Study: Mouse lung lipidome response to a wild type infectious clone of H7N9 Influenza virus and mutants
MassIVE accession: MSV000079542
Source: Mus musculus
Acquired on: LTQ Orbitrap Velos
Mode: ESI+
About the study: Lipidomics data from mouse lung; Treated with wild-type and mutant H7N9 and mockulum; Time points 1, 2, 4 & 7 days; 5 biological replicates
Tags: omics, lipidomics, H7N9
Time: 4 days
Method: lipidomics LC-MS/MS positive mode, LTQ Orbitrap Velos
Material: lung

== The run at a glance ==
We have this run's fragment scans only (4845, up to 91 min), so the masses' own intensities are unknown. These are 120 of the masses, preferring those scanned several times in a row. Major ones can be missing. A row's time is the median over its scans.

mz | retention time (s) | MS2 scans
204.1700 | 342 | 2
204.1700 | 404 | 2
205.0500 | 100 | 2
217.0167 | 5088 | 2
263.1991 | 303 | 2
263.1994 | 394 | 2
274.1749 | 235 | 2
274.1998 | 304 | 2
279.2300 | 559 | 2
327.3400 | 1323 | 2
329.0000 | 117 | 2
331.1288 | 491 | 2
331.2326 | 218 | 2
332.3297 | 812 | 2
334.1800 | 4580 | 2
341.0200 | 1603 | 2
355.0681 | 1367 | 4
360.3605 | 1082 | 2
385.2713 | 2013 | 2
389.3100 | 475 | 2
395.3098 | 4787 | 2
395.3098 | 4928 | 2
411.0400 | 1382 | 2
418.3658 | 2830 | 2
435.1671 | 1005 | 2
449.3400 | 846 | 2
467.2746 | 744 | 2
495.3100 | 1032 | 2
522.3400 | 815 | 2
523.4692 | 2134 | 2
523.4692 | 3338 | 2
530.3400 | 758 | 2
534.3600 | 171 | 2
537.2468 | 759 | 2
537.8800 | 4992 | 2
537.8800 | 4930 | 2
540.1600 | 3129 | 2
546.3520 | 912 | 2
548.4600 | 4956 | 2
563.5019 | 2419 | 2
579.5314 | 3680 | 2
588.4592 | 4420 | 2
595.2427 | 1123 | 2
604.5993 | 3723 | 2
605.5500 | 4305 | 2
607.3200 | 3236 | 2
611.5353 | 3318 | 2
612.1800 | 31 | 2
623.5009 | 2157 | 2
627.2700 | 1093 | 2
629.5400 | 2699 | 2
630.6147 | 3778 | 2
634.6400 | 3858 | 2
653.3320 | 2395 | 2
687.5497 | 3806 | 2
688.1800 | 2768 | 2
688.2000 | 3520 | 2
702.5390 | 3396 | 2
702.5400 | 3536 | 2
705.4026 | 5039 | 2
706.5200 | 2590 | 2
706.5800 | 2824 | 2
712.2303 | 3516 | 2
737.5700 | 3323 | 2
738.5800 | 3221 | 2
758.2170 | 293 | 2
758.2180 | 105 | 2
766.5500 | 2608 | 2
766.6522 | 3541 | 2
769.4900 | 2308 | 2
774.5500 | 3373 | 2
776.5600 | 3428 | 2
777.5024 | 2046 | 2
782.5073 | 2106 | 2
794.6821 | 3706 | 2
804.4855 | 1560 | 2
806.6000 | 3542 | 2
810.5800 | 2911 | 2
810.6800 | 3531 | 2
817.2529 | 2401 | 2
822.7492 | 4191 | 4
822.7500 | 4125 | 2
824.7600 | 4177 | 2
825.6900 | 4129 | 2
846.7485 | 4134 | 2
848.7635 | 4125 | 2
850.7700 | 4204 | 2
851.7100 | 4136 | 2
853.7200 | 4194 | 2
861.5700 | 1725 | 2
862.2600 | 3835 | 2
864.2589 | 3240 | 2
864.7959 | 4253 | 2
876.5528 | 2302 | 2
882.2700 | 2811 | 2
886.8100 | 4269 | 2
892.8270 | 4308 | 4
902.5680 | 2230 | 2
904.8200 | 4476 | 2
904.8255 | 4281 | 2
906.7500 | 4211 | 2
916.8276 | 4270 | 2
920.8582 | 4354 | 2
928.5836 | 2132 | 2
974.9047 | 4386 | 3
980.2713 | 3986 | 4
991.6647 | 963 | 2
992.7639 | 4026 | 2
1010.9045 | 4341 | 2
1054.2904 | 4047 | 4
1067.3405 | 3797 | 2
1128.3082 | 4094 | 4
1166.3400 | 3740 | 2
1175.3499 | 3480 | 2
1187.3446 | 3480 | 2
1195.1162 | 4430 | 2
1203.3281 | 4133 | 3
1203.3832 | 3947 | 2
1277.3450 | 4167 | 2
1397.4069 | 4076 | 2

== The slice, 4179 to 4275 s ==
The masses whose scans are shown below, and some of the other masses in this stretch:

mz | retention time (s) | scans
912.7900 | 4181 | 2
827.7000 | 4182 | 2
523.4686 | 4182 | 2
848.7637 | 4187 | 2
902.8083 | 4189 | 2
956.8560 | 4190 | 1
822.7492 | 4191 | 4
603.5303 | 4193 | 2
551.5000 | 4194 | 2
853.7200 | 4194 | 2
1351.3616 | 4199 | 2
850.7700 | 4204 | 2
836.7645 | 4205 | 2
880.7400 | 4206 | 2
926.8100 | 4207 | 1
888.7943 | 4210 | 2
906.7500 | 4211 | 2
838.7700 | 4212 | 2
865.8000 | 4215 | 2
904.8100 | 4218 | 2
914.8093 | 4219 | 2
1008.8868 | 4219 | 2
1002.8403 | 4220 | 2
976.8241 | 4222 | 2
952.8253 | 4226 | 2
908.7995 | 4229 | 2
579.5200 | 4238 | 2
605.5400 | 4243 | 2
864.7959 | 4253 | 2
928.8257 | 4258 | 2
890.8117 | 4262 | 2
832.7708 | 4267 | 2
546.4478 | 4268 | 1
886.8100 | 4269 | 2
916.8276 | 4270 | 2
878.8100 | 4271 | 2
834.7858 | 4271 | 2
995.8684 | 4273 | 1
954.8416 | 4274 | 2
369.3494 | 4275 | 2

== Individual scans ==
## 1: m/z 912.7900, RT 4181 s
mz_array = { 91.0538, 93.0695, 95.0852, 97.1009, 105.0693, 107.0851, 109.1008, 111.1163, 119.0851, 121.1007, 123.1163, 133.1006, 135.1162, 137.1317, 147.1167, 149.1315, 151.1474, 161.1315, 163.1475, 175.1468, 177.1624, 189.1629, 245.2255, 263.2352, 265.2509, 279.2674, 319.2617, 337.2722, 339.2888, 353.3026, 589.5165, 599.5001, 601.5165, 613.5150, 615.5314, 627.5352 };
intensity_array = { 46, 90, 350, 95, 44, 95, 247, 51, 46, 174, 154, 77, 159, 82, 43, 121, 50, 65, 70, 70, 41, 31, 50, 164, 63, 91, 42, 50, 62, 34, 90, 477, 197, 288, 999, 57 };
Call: Small ions: 163.1475 C12H19+, 161.1315 C12H17+, 151.1474 C11H19+, 149.1315 C11H17+, 137.1317 C10H17+, 135.1162 C10H15+, 133.1006 C10H13+, 123.1163 C9H15+, 121.1007 C9H13+, 111.1163 C8H15+, 109.1008 C8H13+, 107.0851 C8H11+, 97.1009 C7H13+, 95.0852 C7H11+, 93.0695 C7H9+.

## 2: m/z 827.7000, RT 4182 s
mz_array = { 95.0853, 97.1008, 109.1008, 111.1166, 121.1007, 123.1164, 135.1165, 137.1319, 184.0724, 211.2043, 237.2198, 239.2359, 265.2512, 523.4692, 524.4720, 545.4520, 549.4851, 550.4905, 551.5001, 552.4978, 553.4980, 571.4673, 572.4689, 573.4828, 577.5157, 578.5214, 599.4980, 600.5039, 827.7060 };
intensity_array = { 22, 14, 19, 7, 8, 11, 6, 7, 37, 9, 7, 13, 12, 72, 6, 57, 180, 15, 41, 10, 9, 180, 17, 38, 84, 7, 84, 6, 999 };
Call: Ion C51H96NaO6+, likely [M+Na]+ of C51H96O6; structure open. Likely class: Glycerolipids.
Peak formulas, by exact mass: 827.7060: precursor; 599.4980: C37H68NaO4+; 573.4828: C35H66NaO4+; 571.4673: C35H64NaO4+; 265.2512: C18H33O+; 239.2359: C16H31O+; 211.2043: C14H27O+; 123.1164: C9H15+; 121.1007: C9H13+; 109.1008: C8H13+; 97.1008: C7H13+; 95.0853: C7H11+

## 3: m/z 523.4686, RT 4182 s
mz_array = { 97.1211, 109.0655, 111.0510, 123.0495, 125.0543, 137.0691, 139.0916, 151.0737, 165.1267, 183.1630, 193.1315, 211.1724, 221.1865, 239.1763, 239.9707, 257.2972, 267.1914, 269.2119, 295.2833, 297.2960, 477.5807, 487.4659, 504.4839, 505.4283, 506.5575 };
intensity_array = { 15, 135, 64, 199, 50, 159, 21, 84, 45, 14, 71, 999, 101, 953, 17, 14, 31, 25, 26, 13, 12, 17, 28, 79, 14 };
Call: Ion formula C33H63O4+; adduct and structure open. A better scan would help confirm this.

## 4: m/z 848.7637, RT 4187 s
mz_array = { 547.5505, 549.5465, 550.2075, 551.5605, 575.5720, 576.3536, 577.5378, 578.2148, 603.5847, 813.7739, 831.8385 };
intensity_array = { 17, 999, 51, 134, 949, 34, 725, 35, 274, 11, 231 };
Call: Ion formula C53H102NO6+; adduct and structure open. Likely class: Glycerolipids. A better scan would help confirm this.
Peak formulas, by exact mass: 575.5720: C39H75O2+

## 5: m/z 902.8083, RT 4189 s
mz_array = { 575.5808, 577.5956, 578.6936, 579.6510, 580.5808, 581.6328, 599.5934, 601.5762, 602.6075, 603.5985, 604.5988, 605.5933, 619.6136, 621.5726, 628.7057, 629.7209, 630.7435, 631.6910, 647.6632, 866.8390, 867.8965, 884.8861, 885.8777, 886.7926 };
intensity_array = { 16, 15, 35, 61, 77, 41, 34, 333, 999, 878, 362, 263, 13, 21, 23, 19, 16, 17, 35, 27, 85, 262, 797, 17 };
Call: Best ion formula, uncertain: C57H108NO6+. A better scan would help confirm this.

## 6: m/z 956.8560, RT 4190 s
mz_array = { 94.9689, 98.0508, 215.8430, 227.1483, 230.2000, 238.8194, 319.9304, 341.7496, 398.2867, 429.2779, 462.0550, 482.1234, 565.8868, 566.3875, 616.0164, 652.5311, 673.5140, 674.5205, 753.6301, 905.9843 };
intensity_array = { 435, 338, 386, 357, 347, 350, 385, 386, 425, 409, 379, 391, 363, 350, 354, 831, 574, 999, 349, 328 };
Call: Best ion formula, uncertain: C61H114NO6+. A better scan would help confirm this.

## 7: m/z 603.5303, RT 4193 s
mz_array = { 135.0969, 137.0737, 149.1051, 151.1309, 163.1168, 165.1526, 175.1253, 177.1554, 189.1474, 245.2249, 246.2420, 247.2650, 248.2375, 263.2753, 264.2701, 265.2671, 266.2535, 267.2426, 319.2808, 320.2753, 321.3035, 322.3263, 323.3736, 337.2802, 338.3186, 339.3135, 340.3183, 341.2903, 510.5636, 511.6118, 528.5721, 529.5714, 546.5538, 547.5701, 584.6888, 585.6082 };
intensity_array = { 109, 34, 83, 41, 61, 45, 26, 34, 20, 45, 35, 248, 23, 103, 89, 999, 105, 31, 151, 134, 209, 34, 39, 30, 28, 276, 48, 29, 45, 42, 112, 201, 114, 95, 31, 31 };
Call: Best ion formula, uncertain: C39H71O4+. Much of the strong signal is not assigned to this ion.

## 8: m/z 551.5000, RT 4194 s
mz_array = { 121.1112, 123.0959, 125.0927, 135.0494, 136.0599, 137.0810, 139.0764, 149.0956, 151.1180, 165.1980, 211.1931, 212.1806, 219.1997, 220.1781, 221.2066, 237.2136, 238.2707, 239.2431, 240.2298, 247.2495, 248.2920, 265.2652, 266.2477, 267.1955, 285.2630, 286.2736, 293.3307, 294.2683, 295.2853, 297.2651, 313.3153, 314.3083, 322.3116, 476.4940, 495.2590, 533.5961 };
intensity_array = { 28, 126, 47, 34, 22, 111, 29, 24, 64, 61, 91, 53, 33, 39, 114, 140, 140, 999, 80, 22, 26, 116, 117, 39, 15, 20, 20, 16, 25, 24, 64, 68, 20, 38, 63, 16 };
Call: Ion formula C35H67O4+; adduct and structure open. A better scan would help confirm this.

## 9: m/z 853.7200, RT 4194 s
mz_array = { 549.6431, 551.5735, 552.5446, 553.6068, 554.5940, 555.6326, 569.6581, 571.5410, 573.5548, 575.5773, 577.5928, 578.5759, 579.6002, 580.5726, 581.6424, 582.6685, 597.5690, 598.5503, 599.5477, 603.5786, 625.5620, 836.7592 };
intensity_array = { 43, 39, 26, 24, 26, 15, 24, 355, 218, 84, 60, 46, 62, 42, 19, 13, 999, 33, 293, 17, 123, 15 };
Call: Ion formula C53H98NaO6+; adduct and structure open. A better scan would help confirm this.

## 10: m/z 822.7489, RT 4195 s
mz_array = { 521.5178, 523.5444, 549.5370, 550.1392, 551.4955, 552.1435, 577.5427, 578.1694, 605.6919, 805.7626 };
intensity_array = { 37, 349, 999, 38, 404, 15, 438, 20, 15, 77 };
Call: Best ion formula, uncertain: C51H100NO6+.

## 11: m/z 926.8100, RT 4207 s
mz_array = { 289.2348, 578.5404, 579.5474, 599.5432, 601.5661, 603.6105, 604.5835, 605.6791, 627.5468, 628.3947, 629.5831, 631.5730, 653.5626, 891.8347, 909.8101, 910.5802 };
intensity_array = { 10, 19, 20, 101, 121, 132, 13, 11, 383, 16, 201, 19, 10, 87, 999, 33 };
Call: Ion formula C59H108NO6+; adduct and structure open.
Peak formulas, by exact mass: 909.8101: C59H107NO5+•; 629.5831: C42H77O3+

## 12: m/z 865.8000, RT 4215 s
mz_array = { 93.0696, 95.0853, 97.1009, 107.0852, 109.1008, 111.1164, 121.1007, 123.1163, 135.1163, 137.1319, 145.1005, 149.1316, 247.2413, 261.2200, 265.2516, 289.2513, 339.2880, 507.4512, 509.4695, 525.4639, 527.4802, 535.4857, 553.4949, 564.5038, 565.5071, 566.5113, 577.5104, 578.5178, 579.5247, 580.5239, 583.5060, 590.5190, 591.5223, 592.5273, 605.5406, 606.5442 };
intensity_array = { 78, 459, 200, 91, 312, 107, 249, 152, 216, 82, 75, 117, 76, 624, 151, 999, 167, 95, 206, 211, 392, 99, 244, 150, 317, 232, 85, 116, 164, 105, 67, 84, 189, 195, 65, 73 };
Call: Small ions: 149.1316 C11H17+, 145.1005 C11H13+, 137.1319 C10H17+, 135.1163 C10H15+, 123.1163 C9H15+, 121.1007 C9H13+, 111.1164 C8H15+, 109.1008 C8H13+, 107.0852 C8H11+, 97.1009 C7H13+, 95.0853 C7H11+, 93.0696 C7H9+.

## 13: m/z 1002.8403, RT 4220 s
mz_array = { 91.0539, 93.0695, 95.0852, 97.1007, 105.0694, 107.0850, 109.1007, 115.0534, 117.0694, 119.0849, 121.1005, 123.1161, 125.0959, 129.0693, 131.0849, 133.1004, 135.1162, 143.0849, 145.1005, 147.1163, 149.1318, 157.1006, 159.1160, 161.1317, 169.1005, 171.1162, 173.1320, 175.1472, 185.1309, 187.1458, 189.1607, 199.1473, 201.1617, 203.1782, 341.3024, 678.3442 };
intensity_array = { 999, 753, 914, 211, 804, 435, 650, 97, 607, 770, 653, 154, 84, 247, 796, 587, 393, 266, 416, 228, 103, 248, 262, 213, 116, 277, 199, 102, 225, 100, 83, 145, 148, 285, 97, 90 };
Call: Ion C65H112NO6+, likely [M+NH4]+ of C65H108O6; structure open. Likely class: Glycerolipids.
Peak formulas, by exact mass: 341.3024: C21H41O3+; 203.1782: C15H23+; 199.1473: C15H19+; 185.1309: C14H17+; 175.1472: C13H19+; 173.1320: C13H17+; 171.1162: C13H15+; 169.1005: C13H13+; 161.1317: C12H17+; 159.1160: C12H15+; 157.1006: C12H13+; 149.1318: C11H17+; 147.1163: C11H15+; 145.1005: C11H13+; 143.0849: C11H11+; 135.1162: C10H15+; 133.1004: C10H13+; 131.0849: C10H11+; 129.0693: C10H9+; 125.0959: C8H13O+; 123.1161: C9H15+; 121.1005: C9H13+; 119.0849: C9H11+; 117.0694: C9H9+; 115.0534: C9H7+; 109.1007: C8H13+; 107.0850: C8H11+; 105.0694: C8H9+; 97.1007: C7H13+; 95.0852: C7H11+; 93.0695: C7H9+; 91.0539: C7H7+

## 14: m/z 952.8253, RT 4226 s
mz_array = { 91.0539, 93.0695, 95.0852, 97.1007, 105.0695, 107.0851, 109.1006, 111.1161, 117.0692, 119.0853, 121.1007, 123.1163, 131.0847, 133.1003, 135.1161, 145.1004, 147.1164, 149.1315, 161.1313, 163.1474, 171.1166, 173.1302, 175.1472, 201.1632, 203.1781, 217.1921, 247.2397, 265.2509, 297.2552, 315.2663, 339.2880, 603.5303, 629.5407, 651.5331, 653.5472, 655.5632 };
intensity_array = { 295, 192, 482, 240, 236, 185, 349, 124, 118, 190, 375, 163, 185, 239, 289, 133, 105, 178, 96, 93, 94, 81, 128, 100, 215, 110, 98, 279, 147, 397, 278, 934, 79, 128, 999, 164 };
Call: Lipid: TG 58:6 (C61H106O6, [M+NH4]+). Only the total of carbons and double bonds is known.
Peak formulas, by exact mass: 655.5632: C43H75O4+; 653.5472: C43H73O4+; 651.5331: C43H71O4+; 603.5303: C39H71O4+; 339.2880: C21H39O3+; 315.2663: C22H35O+; 297.2552: C22H33+; 265.2509: C18H33O+; 203.1781: C15H23+; 201.1632: C15H21+; 175.1472: C13H19+; 171.1166: C13H15+; 163.1474: C12H19+; 161.1313: C12H17+; 149.1315: C11H17+; 147.1164: C11H15+; 145.1004: C11H13+; 135.1161: C10H15+; 133.1003: C10H13+; 131.0847: C10H11+; 123.1163: C9H15+; 121.1007: C9H13+; 119.0853: C9H11+; 117.0692: C9H9+; 111.1161: C8H15+; 109.1006: C8H13+; 107.0851: C8H11+; 105.0695: C8H9+; 97.1007: C7H13+; 95.0852: C7H11+; 93.0695: C7H9+; 91.0539: C7H7+

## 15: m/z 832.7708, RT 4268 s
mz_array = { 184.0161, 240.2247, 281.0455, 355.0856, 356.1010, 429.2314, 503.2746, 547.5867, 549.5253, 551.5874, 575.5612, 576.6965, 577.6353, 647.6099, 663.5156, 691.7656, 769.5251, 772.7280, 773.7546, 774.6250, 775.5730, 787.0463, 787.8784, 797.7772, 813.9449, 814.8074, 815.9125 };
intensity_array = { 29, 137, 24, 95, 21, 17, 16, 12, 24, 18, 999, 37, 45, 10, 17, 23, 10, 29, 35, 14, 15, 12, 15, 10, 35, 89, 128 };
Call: Best ion formula, uncertain: C53H102NO5+.

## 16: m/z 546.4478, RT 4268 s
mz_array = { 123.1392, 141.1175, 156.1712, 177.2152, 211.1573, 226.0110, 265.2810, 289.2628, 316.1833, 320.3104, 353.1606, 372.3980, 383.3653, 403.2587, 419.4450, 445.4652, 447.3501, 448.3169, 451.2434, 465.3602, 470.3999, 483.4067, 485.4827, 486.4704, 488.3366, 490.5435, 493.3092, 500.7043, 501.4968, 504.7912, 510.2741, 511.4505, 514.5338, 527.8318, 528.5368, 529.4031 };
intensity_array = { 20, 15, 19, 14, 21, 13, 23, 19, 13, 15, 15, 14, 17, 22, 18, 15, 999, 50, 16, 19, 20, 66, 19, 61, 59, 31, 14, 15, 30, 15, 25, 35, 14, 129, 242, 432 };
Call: Best ion formula, uncertain: C34H60NO4+.

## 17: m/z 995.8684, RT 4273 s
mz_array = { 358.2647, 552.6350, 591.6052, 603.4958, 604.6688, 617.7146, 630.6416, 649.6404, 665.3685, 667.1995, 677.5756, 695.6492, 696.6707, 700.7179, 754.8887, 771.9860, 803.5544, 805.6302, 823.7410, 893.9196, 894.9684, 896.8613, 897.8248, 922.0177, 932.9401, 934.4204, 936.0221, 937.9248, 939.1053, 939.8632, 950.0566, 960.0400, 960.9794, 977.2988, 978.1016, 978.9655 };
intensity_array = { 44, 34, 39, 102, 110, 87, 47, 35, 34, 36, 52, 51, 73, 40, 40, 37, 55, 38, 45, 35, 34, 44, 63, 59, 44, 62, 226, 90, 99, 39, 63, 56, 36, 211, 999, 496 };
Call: Best ion formula, uncertain: C63H115N2O6+. Another ion of the same compound would help confirm this.

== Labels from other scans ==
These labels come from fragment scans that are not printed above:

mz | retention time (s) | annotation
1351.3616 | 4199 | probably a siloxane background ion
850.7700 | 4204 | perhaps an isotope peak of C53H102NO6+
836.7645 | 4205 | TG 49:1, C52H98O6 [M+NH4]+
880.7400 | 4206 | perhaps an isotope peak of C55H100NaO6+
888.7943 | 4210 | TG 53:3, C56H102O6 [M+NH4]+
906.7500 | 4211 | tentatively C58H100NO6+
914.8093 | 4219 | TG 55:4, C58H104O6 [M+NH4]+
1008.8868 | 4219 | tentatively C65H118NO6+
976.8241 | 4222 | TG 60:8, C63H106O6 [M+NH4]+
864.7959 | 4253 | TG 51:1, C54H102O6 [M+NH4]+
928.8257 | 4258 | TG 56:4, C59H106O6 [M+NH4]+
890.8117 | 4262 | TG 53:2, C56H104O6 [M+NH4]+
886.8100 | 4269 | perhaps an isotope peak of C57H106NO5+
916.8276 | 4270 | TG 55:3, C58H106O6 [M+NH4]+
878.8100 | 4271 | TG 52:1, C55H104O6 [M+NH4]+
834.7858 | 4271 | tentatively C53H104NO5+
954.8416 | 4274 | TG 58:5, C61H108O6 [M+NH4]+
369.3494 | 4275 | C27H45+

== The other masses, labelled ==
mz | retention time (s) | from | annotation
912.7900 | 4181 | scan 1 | unknown
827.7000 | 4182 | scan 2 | probably C51H96O6 [M+Na]+
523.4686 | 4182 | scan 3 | probably C33H63O4+
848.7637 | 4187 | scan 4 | probably C53H102NO6+
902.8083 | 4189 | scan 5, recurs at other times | tentatively C57H108NO6+ (perhaps background, or a peak's tail)
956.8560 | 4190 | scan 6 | tentatively C61H114NO6+
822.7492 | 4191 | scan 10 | tentatively C51H100NO6+
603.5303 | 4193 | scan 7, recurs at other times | tentatively C39H71O4+ (the spectrum may be mixed) (perhaps background, or a peak's tail)
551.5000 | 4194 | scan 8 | probably C35H67O4+
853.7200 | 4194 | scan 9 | probably C53H98NaO6+
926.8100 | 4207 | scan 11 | C59H108NO6+
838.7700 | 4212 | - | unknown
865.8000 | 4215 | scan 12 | unknown
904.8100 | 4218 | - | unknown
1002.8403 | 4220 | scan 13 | probably C65H108O6 [M+NH4]+
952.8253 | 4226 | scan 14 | TG 58:6, C61H106O6 [M+NH4]+
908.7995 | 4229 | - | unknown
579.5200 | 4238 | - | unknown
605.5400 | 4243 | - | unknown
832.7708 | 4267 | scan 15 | tentatively C53H102NO5+
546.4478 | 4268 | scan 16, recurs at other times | tentatively C34H60NO4+ (perhaps background, or a peak's tail)
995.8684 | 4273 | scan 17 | tentatively C63H115N2O6+